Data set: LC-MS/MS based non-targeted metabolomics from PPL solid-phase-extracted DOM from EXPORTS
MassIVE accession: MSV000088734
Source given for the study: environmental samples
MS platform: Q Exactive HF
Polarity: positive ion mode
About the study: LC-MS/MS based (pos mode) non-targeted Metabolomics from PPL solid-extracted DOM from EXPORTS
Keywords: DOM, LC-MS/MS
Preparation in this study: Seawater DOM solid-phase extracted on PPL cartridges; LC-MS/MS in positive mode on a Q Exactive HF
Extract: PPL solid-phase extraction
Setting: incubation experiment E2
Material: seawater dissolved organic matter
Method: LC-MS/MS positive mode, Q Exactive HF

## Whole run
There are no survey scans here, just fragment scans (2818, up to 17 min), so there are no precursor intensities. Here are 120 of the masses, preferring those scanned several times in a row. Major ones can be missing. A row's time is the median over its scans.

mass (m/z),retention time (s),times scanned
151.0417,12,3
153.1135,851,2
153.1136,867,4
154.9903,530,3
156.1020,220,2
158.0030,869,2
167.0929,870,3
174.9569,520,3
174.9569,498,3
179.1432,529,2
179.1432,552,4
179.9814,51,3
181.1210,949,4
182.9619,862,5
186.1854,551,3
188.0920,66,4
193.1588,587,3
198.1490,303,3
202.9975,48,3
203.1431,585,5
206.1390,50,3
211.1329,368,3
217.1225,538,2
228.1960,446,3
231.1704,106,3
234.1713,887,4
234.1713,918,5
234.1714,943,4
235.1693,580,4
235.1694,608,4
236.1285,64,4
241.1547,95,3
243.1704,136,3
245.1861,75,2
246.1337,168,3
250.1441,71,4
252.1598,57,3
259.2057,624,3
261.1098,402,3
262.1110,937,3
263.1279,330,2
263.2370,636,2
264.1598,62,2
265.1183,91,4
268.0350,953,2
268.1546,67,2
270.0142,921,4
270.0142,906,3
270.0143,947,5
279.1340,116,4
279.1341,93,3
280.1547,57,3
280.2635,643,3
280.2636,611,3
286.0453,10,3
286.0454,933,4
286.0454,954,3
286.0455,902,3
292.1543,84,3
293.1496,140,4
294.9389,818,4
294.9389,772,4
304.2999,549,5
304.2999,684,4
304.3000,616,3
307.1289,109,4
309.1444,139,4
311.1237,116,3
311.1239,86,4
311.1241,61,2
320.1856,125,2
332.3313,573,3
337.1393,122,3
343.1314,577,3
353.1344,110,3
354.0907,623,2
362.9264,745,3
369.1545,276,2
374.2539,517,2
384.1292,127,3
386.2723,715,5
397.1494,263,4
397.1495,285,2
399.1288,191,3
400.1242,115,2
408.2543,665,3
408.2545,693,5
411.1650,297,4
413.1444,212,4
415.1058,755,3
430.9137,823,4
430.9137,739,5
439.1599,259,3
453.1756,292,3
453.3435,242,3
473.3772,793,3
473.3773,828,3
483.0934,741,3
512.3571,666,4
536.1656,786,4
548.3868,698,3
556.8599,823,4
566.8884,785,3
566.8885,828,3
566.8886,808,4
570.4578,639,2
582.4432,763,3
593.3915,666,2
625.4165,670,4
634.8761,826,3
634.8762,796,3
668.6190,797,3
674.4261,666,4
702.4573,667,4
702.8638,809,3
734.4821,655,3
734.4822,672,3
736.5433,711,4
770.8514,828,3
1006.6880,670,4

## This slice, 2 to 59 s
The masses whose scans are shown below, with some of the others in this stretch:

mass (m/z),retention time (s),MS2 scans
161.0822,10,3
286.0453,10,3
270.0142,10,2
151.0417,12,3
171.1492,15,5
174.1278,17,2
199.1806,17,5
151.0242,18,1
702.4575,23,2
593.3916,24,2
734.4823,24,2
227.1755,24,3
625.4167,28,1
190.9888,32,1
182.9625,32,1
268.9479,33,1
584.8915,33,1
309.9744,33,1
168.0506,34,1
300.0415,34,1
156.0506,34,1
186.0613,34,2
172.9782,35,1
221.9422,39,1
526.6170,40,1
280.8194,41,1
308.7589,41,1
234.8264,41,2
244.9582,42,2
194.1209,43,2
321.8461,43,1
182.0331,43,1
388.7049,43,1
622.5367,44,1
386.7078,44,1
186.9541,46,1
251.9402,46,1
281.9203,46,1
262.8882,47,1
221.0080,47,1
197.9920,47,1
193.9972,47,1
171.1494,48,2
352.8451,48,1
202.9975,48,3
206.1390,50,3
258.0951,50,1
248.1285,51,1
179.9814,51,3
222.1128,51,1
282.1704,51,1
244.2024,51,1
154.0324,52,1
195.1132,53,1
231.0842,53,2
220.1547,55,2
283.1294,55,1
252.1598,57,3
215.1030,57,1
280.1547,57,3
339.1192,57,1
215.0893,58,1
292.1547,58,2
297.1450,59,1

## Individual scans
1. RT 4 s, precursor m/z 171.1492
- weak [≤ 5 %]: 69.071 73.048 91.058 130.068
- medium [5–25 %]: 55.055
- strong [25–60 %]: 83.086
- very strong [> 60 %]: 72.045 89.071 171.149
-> C9H19N2O+; most likely C9H18N2O as [M+H]+. No structure assigned. (p = 0.90).
Peaks:
  55.055: C4H7+
  72.045: C3H6NO+
  83.086: C6H11+
  89.071: C3H9N2O+
  171.149: C9H19N2O+ precursor
Possible structures for C9H18N2O [M+H]+ (probability):
  3-Cyclohexyl-1,1-dimethylurea, CN(C)C(=O)NC1CCCCC1: 14%
  other: 86%

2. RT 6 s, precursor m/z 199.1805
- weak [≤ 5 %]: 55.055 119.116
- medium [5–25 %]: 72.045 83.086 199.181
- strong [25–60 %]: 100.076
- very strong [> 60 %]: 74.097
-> C11H23N2O+; most likely C11H22N2O as [M+H]+. No structure assigned. (p = 0.96). Class: Organic carbonic acids and derivatives.
Peaks:
  72.045: C3H6NO+
  74.097: C4H12N+
  83.086: C6H11+
  100.076: C5H10NO+
  199.181: C11H23N2O+ precursor
Possible structures for C11H22N2O [M+H]+ (probability):
  3-cyclohexyl-1,1-diethylurea, CCN(CC)C(=O)NC1CCCCC1: 20%
  other: 80%

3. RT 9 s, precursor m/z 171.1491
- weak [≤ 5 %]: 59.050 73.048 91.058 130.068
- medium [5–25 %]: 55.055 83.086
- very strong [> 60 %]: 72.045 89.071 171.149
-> C9H19N2O+; most likely C9H18N2O as [M+H]+. No structure assigned. (p = 0.90).
Peaks:
  55.055: C4H7+
  72.045: C3H6NO+
  83.086: C6H11+
  89.071: C3H9N2O+
  171.149: C9H19N2O+ precursor
Possible structures for C9H18N2O [M+H]+ (probability):
  3-Cyclohexyl-1,1-dimethylurea, CN(C)C(=O)NC1CCCCC1: 14%
  other: 86%

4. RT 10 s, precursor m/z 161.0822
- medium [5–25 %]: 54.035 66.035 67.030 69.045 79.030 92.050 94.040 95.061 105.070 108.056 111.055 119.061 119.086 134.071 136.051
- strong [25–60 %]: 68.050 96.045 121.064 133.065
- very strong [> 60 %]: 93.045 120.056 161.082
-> Composition C8H9N4+; not identified further. (p = 1.00).
Peaks:
  54.035: C3H4N+
  66.035: C4H4N+
  67.030: C3H3N2+
  68.050: C4H6N+
  69.045: C3H5N2+
  79.030: C4H3N2+
  92.050: C6H6N+
  93.045: C5H5N2+
  94.040: C4H4N3+
  95.061: C5H7N2+
  108.056: C5H6N3+
  119.061: C7H7N2+
  120.056: C6H6N3+
  121.064: C6H7N3+•
  133.065: C7H7N3+•
  134.071: C7H8N3+
  161.082: C8H9N4+ precursor

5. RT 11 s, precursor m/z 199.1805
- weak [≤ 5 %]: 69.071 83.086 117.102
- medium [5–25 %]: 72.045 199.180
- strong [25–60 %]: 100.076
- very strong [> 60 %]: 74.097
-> C11H23N2O+; most likely C11H22N2O as [M+H]+. No structure assigned. (p = 0.96). Class: Organic carbonic acids and derivatives.
Peaks:
  72.045: C3H6NO+
  74.097: C4H12N+
  83.086: C6H11+
  100.076: C5H10NO+
  199.180: C11H23N2O+ precursor
Possible structures for C11H22N2O [M+H]+ (probability):
  3-cyclohexyl-1,1-diethylurea, CCN(CC)C(=O)NC1CCCCC1: 20%
  other: 80%

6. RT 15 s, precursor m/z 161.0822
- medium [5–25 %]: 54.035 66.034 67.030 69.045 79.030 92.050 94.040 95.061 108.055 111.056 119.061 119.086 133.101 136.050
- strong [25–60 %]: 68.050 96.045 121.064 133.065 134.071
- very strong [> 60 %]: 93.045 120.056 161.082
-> Composition C8H9N4+; not identified further. (p = 1.00).
Peaks:
  54.035: C3H4N+
  66.034: C4H4N+
  67.030: C3H3N2+
  68.050: C4H6N+
  69.045: C3H5N2+
  79.030: C4H3N2+
  92.050: C6H6N+
  93.045: C5H5N2+
  94.040: C4H4N3+
  95.061: C5H7N2+
  108.055: C5H6N3+
  119.061: C7H7N2+
  120.056: C6H6N3+
  121.064: C6H7N3+•
  134.071: C7H8N3+
  161.082: C8H9N4+ precursor

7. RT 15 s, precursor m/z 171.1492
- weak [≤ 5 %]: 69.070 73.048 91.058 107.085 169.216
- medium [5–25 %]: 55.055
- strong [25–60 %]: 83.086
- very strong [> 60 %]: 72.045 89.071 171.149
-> C9H19N2O+; most likely C9H18N2O as [M+H]+. No structure assigned. (p = 0.90).
Peaks:
  55.055: C4H7+
  72.045: C3H6NO+
  83.086: C6H11+
  89.071: C3H9N2O+
  171.149: C9H19N2O+ precursor
Possible structures for C9H18N2O [M+H]+ (probability):
  3-Cyclohexyl-1,1-dimethylurea, CN(C)C(=O)NC1CCCCC1: 14%
  other: 86%

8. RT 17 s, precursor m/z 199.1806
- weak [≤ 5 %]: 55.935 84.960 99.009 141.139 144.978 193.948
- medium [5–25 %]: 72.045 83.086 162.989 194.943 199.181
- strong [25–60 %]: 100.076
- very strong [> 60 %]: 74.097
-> C11H23N2O+; most likely C11H22N2O as [M+H]+. No structure assigned. (p = 0.94). Class: Organic carbonic acids and derivatives.
Peaks:
  72.045: C3H6NO+
  74.097: C4H12N+
  83.086: C6H11+
  100.076: C5H10NO+
  199.181: C11H23N2O+ precursor
Possible structures for C11H22N2O [M+H]+ (probability):
  3-cyclohexyl-1,1-diethylurea, CCN(CC)C(=O)NC1CCCCC1: 20%
  other: 80%

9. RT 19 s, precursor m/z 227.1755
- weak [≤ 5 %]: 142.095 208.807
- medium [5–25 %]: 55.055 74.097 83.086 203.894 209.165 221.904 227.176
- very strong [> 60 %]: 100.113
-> Composition C12H23N2O2+; not identified further. (p = 0.99).
Peaks:
  55.055: C4H7+
  74.097: C4H12N+
  83.086: C6H11+
  100.113: C6H14N+
  209.165: C12H21N2O+
  227.176: C12H23N2O2+ precursor
Possible structures for C12H22N2O2 [M+H]+ (probability):
  1,8-diazacyclotetradecane-2,7-dione, O=C1CCCCC(=O)NCCCCCCN1: 38%
  other: 62%

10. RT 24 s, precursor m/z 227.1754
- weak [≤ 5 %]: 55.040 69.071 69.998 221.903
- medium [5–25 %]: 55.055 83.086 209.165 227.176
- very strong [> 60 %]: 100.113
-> Composition C12H23N2O2+; not identified further. (p = 1.00).
Peaks:
  55.055: C4H7+
  83.086: C6H11+
  100.113: C6H14N+
  209.165: C12H21N2O+
  227.176: C12H23N2O2+ precursor

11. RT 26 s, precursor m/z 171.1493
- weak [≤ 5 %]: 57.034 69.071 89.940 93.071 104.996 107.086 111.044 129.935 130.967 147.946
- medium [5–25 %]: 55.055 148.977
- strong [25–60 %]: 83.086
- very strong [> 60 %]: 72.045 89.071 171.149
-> C9H19N2O+; most likely C9H18N2O as [M+H]+. No structure assigned. (p = 0.90).
Peaks:
  55.055: C4H7+
  72.045: C3H6NO+
  83.086: C6H11+
  89.071: C3H9N2O+
  171.149: C9H19N2O+ precursor
Possible structures for C9H18N2O [M+H]+ (probability):
  3-Cyclohexyl-1,1-dimethylurea, CN(C)C(=O)NC1CCCCC1: 14%
  other: 86%

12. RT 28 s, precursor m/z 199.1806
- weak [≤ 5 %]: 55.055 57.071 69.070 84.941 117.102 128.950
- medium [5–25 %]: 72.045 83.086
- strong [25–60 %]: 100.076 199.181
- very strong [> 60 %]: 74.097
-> C11H23N2O+; most likely C11H22N2O as [M+H]+. No structure assigned. (p = 0.96). Class: Organic carbonic acids and derivatives.
Peaks:
  72.045: C3H6NO+
  74.097: C4H12N+
  83.086: C6H11+
  100.076: C5H10NO+
  199.181: C11H23N2O+ precursor
Possible structures for C11H22N2O [M+H]+ (probability):
  3-cyclohexyl-1,1-diethylurea, CCN(CC)C(=O)NC1CCCCC1: 20%
  other: 80%

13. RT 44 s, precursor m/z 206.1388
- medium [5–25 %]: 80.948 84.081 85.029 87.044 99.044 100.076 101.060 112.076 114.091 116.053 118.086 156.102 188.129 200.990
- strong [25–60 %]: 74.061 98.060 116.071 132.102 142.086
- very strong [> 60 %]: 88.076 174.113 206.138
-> Composition C9H20NO4+; not identified further. (p = 1.00).
Peaks:
  74.061: C3H8NO+
  84.081: C5H10N+
  85.029: C4H5O2+
  87.044: C4H7O2+
  88.076: C4H10NO+
  98.060: C5H8NO+
  99.044: C5H7O2+
  100.076: C5H10NO+
  101.060: C5H9O2+
  112.076: C6H10NO+
  114.091: C6H12NO+
  116.071: C5H10NO2+
  118.086: C5H12NO2+
  132.102: C6H14NO2+
  142.086: C7H12NO2+
  156.102: C8H14NO2+
  174.113: C8H16NO3+
  188.129: C9H18NO3+
  206.138: C9H20NO4+ precursor

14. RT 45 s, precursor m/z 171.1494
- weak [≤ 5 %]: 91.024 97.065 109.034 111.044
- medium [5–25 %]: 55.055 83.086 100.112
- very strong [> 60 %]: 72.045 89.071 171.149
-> C9H19N2O+; most likely C9H18N2O as [M+H]+. No structure assigned. (p = 0.90).
Peaks:
  55.055: C4H7+
  72.045: C3H6NO+
  83.086: C6H11+
  89.071: C3H9N2O+
  100.112: C6H14N+
  171.149: C9H19N2O+ precursor
Possible structures for C9H18N2O [M+H]+ (probability):
  3-Cyclohexyl-1,1-dimethylurea, CN(C)C(=O)NC1CCCCC1: 14%
  other: 86%

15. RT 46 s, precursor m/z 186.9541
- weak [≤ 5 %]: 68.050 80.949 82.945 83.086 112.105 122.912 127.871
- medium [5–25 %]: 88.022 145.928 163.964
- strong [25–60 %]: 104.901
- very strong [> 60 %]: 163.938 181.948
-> Likely inorganic or metal-containing ion. (p = 0.80)

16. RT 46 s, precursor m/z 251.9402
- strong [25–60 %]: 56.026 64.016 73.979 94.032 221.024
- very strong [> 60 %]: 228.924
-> Likely inorganic or metal-containing ion. This scan alone may not settle the call. (p = 0.78)

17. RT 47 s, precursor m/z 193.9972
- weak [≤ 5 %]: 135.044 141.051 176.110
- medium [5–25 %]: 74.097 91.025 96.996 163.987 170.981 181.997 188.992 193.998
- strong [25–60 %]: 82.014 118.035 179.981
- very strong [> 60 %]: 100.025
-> Precursor loses CH2O to 163.987. No confident formula. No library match.

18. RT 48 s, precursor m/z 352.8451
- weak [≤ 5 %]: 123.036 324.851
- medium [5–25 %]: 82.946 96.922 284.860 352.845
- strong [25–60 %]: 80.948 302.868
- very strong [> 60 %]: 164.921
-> Likely inorganic or metal-containing ion. (p = 0.80)

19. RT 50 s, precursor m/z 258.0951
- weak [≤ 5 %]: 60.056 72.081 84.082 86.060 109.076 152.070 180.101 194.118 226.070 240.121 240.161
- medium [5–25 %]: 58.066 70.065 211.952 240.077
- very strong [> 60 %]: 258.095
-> Composition C9H17NNaO6+; not identified further. Another ion of the same compound would help confirm this.

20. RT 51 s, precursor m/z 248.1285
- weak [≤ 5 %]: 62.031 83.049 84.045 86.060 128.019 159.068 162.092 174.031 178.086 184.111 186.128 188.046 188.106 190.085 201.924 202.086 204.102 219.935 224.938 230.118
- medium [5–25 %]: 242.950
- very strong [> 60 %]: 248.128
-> Ion formula probably C14H18NO3+. This scan alone may not settle the call.

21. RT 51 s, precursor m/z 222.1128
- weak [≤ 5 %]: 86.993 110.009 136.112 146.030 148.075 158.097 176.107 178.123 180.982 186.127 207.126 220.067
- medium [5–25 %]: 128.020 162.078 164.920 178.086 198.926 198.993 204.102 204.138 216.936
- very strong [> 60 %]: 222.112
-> Ion formula probably C12H16NO3+. The call may need more than this one scan.

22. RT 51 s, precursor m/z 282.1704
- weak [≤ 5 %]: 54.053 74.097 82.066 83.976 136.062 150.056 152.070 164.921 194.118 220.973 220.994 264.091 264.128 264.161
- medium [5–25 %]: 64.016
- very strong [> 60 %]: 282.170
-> C15H24NO4+; most likely C15H23NO4 as [M+H]+. No structure assigned. (p = 0.78).
Peaks:
  74.097: C4H12N+
  82.066: C5H8N+
  136.062: C4H10NO4+
  150.056: C8H8NO2+
  194.118: C11H16NO2+
  264.161: C15H22NO3+
  282.170: C15H24NO4+ precursor
Possible structures for C15H23NO4 [M+H]+ (probability):
  ethyl 4-[bis(2-hydroxypropyl)amino]benzoate, CCOC(=O)c1ccc(N(CC(C)O)CC(C)O)cc1: 29%
  11-azaartemisinin, CC1CCC2C(C)C(O)=NC3OC4(C)CCC1C32OO4: 3%
  other: 68%

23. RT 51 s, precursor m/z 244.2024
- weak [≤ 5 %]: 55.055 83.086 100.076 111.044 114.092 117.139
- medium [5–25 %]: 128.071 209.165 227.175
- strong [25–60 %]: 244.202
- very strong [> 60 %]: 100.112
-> Tentatively N'-(6-aminohexyl)hexanediamide, NCCCCCCNC(=O)CCCCC(N)=O (C12H25N3O2, [M+H]+). (p = 0.52).
Peaks:
  83.086: C6H11+
  100.112: C6H14N+
  117.139: C6H17N2+
  128.071: C6H10NO2+
  209.165: C12H21N2O+
  227.175: C12H23N2O2+
  244.202: C12H26N3O2+ precursor
Possible structures for C12H25N3O2 [M+H]+ (probability):
  N'-(6-aminohexyl)hexanediamide, NCCCCCCNC(=O)CCCCC(N)=O: 52%
  other: 48%

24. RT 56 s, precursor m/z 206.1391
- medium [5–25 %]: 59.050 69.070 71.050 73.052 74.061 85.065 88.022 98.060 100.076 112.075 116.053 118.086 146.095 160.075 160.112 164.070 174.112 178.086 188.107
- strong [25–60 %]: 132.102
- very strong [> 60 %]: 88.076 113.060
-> Composition C9H20NO4+; not identified further. (p = 0.99).
Peaks:
  59.050: C3H7O+
  69.070: C5H9+
  71.050: C4H7O+
  74.061: C3H8NO+
  85.065: C5H9O+
  88.076: C4H10NO+
  98.060: C5H8NO+
  100.076: C5H10NO+
  113.060: C6H9O2+
  118.086: C5H12NO2+
  132.102: C6H14NO2+
  174.112: C8H16NO3+

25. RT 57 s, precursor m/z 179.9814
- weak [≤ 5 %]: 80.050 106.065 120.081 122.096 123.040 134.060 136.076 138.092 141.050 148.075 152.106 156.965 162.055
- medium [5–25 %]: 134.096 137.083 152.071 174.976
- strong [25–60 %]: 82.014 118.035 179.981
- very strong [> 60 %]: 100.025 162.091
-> Precursor loses SO3 to 100.025. No confident formula. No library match.

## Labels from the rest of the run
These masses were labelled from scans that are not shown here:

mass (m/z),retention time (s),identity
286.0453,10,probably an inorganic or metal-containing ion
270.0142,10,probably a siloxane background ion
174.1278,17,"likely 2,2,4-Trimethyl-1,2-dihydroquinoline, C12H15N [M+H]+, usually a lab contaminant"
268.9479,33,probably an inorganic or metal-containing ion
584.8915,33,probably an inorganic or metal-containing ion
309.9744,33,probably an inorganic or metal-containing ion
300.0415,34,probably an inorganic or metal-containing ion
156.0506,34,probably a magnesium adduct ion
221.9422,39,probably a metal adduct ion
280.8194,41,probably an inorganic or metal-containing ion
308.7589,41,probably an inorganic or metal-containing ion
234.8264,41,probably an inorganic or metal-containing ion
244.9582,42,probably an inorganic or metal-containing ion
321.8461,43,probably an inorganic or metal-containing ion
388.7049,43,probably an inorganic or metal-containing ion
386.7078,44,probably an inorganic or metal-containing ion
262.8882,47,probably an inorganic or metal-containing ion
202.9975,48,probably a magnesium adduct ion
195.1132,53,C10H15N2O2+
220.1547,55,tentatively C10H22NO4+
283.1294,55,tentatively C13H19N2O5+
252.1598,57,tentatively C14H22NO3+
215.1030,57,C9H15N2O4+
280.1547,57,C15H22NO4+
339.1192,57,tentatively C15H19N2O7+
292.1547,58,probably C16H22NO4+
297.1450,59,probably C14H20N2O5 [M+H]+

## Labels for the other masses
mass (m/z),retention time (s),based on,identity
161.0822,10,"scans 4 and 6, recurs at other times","C8H9N4+ (perhaps background, or a peak's tail)"
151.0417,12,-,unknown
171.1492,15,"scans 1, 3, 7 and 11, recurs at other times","probably C9H18N2O [M+H]+ (perhaps background, or a peak's tail)"
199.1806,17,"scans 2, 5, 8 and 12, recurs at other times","probably C11H22N2O [M+H]+ (perhaps background, or a peak's tail)"
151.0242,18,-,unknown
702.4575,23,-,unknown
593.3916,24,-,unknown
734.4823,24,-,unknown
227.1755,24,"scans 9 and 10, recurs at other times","C12H23N2O2+ (perhaps background, or a peak's tail)"
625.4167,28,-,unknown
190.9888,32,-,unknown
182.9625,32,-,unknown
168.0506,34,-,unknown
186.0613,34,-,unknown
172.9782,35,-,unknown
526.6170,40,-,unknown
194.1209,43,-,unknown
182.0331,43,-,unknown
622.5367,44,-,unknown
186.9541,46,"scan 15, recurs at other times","probably an inorganic or metal-containing ion (perhaps background, or a peak's tail)"
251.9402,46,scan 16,probably an inorganic or metal-containing ion
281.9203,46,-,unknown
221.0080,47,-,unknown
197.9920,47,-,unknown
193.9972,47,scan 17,unknown
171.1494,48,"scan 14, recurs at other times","probably C9H18N2O [M+H]+ (perhaps background, or a peak's tail)"
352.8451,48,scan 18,probably an inorganic or metal-containing ion
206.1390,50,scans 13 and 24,C9H20NO4+
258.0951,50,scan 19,probably C9H17NNaO6+
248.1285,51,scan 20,tentatively C14H18NO3+
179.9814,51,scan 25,unknown
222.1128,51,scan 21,tentatively C12H16NO3+
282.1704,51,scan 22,probably C15H23NO4 [M+H]+
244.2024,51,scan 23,"tentatively N'-(6-aminohexyl)hexanediamide, C12H25N3O2 [M+H]+, usually a lab contaminant"
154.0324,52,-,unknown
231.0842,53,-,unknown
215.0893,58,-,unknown